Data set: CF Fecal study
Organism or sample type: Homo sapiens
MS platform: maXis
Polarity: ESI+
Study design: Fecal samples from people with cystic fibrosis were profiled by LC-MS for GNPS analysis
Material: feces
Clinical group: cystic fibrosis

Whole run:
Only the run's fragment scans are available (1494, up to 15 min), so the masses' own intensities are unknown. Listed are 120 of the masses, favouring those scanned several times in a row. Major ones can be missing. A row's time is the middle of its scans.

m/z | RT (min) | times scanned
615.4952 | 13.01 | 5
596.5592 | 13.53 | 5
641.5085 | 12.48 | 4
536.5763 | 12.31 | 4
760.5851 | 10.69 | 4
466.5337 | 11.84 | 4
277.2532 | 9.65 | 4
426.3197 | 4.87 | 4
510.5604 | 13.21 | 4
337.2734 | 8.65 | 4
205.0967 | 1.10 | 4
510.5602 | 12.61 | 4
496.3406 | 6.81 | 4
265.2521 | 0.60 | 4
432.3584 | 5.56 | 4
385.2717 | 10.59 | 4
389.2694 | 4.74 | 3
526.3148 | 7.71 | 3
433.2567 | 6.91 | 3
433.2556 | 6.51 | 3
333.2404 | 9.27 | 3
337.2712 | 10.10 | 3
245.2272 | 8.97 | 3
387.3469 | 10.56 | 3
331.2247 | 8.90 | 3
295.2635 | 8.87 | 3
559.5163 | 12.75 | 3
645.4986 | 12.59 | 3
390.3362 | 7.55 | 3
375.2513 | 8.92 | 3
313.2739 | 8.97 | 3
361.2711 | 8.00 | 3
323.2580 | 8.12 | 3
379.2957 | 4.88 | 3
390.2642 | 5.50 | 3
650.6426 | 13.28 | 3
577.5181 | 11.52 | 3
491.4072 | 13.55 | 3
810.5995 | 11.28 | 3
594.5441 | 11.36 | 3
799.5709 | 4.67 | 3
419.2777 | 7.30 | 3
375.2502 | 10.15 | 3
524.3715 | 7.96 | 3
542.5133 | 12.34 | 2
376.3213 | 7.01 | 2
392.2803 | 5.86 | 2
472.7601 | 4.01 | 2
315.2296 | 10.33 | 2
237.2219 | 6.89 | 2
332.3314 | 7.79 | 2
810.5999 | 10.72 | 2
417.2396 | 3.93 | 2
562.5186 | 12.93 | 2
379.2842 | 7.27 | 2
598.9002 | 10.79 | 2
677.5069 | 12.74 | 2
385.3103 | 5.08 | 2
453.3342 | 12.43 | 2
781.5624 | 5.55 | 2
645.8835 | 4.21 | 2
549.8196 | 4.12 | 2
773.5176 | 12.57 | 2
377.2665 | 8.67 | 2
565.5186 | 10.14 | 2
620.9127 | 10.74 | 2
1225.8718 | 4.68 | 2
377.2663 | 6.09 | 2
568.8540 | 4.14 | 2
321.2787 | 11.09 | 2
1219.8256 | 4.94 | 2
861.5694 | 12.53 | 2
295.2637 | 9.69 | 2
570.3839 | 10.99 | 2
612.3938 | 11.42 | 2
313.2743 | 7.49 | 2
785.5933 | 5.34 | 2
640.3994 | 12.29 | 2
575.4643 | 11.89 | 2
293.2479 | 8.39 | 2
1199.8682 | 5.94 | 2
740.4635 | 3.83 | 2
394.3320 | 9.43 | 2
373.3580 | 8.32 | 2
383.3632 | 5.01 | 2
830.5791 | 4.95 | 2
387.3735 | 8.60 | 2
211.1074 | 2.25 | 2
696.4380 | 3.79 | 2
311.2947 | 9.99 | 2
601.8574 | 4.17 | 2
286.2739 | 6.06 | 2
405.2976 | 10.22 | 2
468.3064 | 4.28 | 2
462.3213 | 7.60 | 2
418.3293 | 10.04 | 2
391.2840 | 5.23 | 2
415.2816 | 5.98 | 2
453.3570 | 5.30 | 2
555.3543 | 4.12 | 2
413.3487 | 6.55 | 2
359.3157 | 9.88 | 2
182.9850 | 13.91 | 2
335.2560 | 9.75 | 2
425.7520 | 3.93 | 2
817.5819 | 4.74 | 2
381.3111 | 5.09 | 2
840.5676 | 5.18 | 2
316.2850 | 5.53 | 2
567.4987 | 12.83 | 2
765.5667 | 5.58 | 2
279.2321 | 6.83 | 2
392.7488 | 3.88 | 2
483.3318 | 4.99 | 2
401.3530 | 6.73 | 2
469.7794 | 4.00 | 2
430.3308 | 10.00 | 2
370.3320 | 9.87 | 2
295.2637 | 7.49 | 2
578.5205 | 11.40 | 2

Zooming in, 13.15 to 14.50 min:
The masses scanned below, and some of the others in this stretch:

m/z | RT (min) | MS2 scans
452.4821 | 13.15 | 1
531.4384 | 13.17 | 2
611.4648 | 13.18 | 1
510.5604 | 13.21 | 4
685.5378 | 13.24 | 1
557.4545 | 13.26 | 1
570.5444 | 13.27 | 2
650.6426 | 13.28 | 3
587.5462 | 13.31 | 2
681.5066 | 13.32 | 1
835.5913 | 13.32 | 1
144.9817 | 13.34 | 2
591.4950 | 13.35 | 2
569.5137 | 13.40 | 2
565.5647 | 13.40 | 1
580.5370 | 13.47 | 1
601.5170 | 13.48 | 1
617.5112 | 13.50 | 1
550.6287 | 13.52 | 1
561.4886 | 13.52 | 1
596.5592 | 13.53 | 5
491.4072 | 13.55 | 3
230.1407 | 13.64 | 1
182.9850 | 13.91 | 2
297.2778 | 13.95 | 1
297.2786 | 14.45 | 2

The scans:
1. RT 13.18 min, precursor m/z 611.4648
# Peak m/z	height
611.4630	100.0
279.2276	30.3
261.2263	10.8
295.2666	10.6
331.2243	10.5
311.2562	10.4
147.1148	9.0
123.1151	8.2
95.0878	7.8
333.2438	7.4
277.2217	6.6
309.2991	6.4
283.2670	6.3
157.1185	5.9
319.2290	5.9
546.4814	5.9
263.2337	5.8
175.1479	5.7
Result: Ion formula probably C37H64NaO5+.
Assigned peaks:
  611.4630 = C37H64NaO5+ (precursor)
  333.2438 = C21H33O3+
  279.2276 = C16H32NaO2+
  263.2337 = C16H32NaO+
  175.1479 = C13H19+

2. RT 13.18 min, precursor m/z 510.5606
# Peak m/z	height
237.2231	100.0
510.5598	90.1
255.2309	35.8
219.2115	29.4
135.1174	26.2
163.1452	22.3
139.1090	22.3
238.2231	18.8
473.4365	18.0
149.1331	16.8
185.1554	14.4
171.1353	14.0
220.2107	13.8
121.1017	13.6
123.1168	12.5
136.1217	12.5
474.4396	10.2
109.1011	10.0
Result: Ion formula C34H72NO+; adduct and structure open. A better scan would help confirm this.

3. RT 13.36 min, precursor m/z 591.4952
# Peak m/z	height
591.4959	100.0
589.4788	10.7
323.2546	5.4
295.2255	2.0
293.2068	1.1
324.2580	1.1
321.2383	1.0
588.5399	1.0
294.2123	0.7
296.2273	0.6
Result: Ion formula C35H68NaO5+; adduct and structure open.

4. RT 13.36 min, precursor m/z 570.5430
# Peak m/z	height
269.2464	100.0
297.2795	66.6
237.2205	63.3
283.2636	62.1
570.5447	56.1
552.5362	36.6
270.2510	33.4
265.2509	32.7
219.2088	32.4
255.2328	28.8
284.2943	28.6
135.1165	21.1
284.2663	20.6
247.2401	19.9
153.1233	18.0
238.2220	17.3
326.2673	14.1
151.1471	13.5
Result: Ion C35H72NO4+, likely [M+H]+ of C35H71NO4; structure open. A better scan would help confirm this. Confidence 0.78.
Assigned peaks:
  570.5447 = C35H72NO4+ (precursor)
  552.5362 = C35H70NO3+ loss of H2O
  297.2795 = C19H37O2+
  284.2943 = C18H38NO+
  283.2636 = C18H35O2+
  269.2464 = C17H33O2+
  265.2509 = C18H33O+
  255.2328 = C16H31O2+
  247.2401 = C18H31+
  237.2205 = C16H29O+
  151.1471 = C11H19+
  135.1165 = C10H15+

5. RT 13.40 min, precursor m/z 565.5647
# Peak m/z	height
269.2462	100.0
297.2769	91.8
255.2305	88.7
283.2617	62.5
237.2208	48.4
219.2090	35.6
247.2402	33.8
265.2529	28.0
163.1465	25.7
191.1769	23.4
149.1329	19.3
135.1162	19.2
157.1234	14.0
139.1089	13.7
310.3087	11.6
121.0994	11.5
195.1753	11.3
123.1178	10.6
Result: Formula candidates: C36H73N2O2+, score 0.12. Small ions: 149.1329 C11H17+, 135.1162 C10H15+, 123.1178 C9H15+.

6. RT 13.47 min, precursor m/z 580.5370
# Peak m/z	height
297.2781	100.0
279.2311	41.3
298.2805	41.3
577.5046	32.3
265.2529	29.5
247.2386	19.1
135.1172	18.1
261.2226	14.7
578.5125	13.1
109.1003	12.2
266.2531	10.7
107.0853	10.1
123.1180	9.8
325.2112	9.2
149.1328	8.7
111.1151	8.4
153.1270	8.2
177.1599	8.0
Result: Small ions: 149.1328 C11H17+, 135.1172 C10H15+, 107.0853 C8H11+.

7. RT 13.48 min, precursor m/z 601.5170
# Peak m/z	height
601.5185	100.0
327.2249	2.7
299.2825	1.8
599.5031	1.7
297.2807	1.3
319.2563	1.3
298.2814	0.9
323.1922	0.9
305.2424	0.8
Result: Ion formula probably C37H70NaO4+.

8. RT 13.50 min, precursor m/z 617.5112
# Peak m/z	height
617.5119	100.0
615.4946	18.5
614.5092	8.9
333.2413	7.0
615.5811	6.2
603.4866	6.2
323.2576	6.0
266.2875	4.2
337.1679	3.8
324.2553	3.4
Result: Ion formula probably C37H70NaO5+. A better scan would help confirm this.

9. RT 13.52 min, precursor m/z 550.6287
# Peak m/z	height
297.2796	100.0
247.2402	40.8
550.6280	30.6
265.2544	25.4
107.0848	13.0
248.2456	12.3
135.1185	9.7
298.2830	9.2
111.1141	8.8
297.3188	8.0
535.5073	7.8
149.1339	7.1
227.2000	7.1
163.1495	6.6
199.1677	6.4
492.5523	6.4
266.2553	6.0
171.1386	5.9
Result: Ion formula probably C38H80N+. Much of the strong signal is not assigned to this ion.

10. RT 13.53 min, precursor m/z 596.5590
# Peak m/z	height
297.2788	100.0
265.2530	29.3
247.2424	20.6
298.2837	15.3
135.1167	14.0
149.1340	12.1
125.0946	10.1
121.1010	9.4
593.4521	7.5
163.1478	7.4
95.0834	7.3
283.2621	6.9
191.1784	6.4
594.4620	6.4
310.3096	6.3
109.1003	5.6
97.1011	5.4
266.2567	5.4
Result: Ion C37H74NO4+, likely [M+NH4]+ of C37H70O4; structure open. Confidence 0.78.
Assigned peaks:
  310.3096 = C20H40NO+
  297.2788 = C19H37O2+
  283.2621 = C18H35O2+
  265.2530 = C18H33O+
  247.2424 = C18H31+
  191.1784 = C14H23+
  163.1478 = C12H19+
  135.1167 = C10H15+
  121.1010 = C9H13+
  109.1003 = C8H13+
  97.1011 = C7H13+

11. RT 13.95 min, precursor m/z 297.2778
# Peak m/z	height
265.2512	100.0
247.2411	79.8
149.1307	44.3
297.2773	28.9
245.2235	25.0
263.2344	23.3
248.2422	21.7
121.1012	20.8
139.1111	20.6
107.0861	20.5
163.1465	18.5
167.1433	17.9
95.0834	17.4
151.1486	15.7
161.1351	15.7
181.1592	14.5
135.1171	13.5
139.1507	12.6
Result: Tentatively the lipid FA 18:1 methyl ester (C19H36O2, [M+H]+). Confidence 0.58.
Assigned peaks:
  297.2773 = C19H37O2+ (precursor)
  265.2512 = C18H33O+ loss of CH4O
  247.2411 = C18H31+
  181.1592 = C12H21O+ loss of C7H16O
  167.1433 = C11H19O+ loss of C8H18O
  151.1486 = C11H19+ loss of C8H18O2
  139.1111 = C9H15O+ loss of C10H22O
  135.1171 = C10H15+
  121.1012 = C9H13+
  107.0861 = C8H11+

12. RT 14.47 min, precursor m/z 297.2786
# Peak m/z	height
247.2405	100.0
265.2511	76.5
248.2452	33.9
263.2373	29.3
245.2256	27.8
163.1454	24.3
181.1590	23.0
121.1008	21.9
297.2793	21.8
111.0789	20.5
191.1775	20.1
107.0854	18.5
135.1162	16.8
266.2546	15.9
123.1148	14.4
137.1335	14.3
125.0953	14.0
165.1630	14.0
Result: Tentatively the lipid FA 18:1 methyl ester (C19H36O2, [M+H]+). Confidence 0.58.
Assigned peaks:
  297.2793 = C19H37O2+ (precursor)
  265.2511 = C18H33O+ loss of CH4O
  263.2373 = C18H31O+
  247.2405 = C18H31+
  245.2256 = C18H29+
  181.1590 = C12H21O+ loss of C7H16O
  165.1630 = C12H21+ loss of C7H16O2
  135.1162 = C10H15+
  125.0953 = C8H13O+ loss of C11H24O
  121.1008 = C9H13+
  107.0854 = C8H11+

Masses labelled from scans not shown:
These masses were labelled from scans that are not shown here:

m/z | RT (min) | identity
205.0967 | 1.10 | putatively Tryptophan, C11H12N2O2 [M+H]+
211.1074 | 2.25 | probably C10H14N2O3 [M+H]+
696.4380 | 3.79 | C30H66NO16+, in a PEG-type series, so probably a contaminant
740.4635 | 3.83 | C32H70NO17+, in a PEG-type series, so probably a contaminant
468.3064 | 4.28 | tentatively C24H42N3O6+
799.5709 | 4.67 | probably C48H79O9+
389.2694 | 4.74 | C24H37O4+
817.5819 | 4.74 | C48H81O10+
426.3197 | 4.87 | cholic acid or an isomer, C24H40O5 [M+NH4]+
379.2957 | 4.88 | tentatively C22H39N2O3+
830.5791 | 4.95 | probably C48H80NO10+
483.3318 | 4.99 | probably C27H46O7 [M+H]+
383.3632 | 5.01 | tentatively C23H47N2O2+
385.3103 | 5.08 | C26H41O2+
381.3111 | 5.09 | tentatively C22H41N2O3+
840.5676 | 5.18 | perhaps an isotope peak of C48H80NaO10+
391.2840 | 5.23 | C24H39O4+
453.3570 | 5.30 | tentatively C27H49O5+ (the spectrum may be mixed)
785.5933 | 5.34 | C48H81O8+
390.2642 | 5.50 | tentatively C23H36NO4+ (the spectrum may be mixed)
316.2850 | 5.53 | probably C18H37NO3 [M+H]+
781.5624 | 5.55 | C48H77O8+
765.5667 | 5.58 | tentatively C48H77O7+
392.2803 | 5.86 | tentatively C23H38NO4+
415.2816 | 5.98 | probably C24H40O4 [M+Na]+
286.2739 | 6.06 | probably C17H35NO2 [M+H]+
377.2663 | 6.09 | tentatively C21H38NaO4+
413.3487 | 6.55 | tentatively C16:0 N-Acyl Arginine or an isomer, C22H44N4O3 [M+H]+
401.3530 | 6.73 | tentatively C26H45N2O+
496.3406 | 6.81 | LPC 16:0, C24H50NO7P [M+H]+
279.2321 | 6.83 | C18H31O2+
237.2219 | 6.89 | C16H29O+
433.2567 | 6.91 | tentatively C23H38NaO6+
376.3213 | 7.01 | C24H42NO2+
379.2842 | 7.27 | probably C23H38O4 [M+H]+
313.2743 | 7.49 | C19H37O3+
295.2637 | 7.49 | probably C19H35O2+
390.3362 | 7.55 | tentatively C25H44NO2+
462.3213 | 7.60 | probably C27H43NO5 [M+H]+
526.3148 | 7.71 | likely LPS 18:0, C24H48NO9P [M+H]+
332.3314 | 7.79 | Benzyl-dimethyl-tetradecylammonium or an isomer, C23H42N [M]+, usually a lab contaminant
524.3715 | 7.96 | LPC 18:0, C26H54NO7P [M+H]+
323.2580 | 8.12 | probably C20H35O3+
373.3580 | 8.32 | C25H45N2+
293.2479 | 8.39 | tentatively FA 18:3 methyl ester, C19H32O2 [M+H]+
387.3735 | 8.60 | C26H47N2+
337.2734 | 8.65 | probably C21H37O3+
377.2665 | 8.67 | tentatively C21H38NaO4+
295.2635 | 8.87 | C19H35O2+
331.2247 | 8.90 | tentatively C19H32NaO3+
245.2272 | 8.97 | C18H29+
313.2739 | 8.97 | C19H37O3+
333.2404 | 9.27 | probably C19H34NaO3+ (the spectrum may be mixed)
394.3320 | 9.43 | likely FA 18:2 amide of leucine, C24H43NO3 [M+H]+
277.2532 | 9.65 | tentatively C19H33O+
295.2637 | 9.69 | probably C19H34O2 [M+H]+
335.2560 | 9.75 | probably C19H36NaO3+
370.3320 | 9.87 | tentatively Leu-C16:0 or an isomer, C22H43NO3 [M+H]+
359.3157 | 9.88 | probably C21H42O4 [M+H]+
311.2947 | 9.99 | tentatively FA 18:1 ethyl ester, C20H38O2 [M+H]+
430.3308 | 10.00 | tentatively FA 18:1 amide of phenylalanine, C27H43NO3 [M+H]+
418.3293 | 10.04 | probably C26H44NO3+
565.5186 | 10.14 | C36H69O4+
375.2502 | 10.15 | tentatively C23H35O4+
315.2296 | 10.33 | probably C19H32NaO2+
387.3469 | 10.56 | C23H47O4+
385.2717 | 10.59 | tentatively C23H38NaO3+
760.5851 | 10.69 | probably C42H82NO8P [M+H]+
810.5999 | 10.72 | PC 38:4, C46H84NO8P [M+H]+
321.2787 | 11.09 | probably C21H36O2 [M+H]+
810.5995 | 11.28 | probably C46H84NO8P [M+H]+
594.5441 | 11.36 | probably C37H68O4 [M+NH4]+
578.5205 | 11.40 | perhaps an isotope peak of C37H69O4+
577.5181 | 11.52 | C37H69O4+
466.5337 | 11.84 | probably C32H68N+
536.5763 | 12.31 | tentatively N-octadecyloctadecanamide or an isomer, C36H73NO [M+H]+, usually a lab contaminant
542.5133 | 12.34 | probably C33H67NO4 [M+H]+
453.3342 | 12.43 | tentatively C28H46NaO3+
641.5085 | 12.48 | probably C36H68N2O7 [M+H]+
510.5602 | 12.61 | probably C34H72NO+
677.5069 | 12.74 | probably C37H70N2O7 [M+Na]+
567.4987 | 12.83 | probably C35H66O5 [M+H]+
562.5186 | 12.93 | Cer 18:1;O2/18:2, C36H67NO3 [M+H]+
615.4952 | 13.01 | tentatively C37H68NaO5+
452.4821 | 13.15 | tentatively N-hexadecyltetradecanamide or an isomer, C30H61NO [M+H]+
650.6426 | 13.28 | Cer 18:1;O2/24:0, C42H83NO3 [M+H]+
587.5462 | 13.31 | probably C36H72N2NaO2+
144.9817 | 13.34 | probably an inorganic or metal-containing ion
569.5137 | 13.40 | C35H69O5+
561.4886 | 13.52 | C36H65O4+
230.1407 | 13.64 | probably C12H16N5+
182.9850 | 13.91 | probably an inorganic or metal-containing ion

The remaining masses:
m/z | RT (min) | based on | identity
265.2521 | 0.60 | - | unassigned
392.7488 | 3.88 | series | likely a PEG-type polymer or detergent, in a series with steps of C2H4O
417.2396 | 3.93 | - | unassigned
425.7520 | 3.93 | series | likely a PEG-type polymer or detergent, in a series with steps of C2H4O
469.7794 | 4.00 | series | likely a PEG-type polymer or detergent, in a series with steps of C2H4O
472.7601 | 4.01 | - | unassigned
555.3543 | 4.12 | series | likely a PEG-type polymer or detergent, in a series with steps of C2H4O
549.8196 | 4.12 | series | likely a PEG-type polymer or detergent, in a series with steps of C2H4O
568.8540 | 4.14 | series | likely a PEG-type polymer or detergent, in a series with steps of C2H4O
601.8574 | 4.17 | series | likely a PEG-type polymer or detergent, in a series with steps of C2H4O
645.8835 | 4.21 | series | likely a PEG-type polymer or detergent, in a series with steps of C2H4O
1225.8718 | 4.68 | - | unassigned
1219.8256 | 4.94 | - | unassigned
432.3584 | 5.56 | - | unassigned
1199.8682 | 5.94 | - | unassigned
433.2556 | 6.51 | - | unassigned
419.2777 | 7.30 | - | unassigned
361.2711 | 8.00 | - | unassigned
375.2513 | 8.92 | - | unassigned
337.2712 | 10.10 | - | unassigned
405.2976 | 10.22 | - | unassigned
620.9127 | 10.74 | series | likely a PEG-type polymer or detergent, in a series with steps of C2H4O
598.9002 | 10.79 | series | likely a PEG-type polymer or detergent, in a series with steps of C2H4O
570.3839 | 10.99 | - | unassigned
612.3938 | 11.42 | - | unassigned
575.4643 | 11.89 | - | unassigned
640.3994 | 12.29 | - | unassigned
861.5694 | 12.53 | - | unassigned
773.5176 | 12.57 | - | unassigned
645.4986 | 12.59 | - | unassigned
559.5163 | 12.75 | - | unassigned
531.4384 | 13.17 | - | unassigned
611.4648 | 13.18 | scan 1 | tentatively C37H64NaO5+
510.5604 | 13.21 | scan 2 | probably C34H72NO+
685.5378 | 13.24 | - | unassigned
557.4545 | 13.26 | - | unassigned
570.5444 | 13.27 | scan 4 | probably C35H71NO4 [M+H]+
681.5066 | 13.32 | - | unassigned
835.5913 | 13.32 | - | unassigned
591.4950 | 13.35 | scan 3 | probably C35H68NaO5+
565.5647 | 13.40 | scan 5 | unassigned
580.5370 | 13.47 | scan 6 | unassigned
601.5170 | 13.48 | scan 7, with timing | probably [M+Na]+ of the molecule that gives 596.5592 (C37H70O4)
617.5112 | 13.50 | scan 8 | tentatively C37H70NaO5+
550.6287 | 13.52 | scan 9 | tentatively C38H80N+ (the spectrum may be mixed)
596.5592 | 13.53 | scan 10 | probably C37H70O4 [M+NH4]+
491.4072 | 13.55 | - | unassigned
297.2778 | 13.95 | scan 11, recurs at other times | tentatively FA 18:1 methyl ester, C19H36O2 [M+H]+ (perhaps background, or a peak's tail)
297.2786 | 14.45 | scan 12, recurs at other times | tentatively FA 18:1 methyl ester, C19H36O2 [M+H]+ (perhaps background, or a peak's tail)

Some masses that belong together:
- At 13.53 min, 2 masses probably come from one molecule, C37H70O4: 596.5592 [M+NH4]+ and 601.5170 [M+Na]+.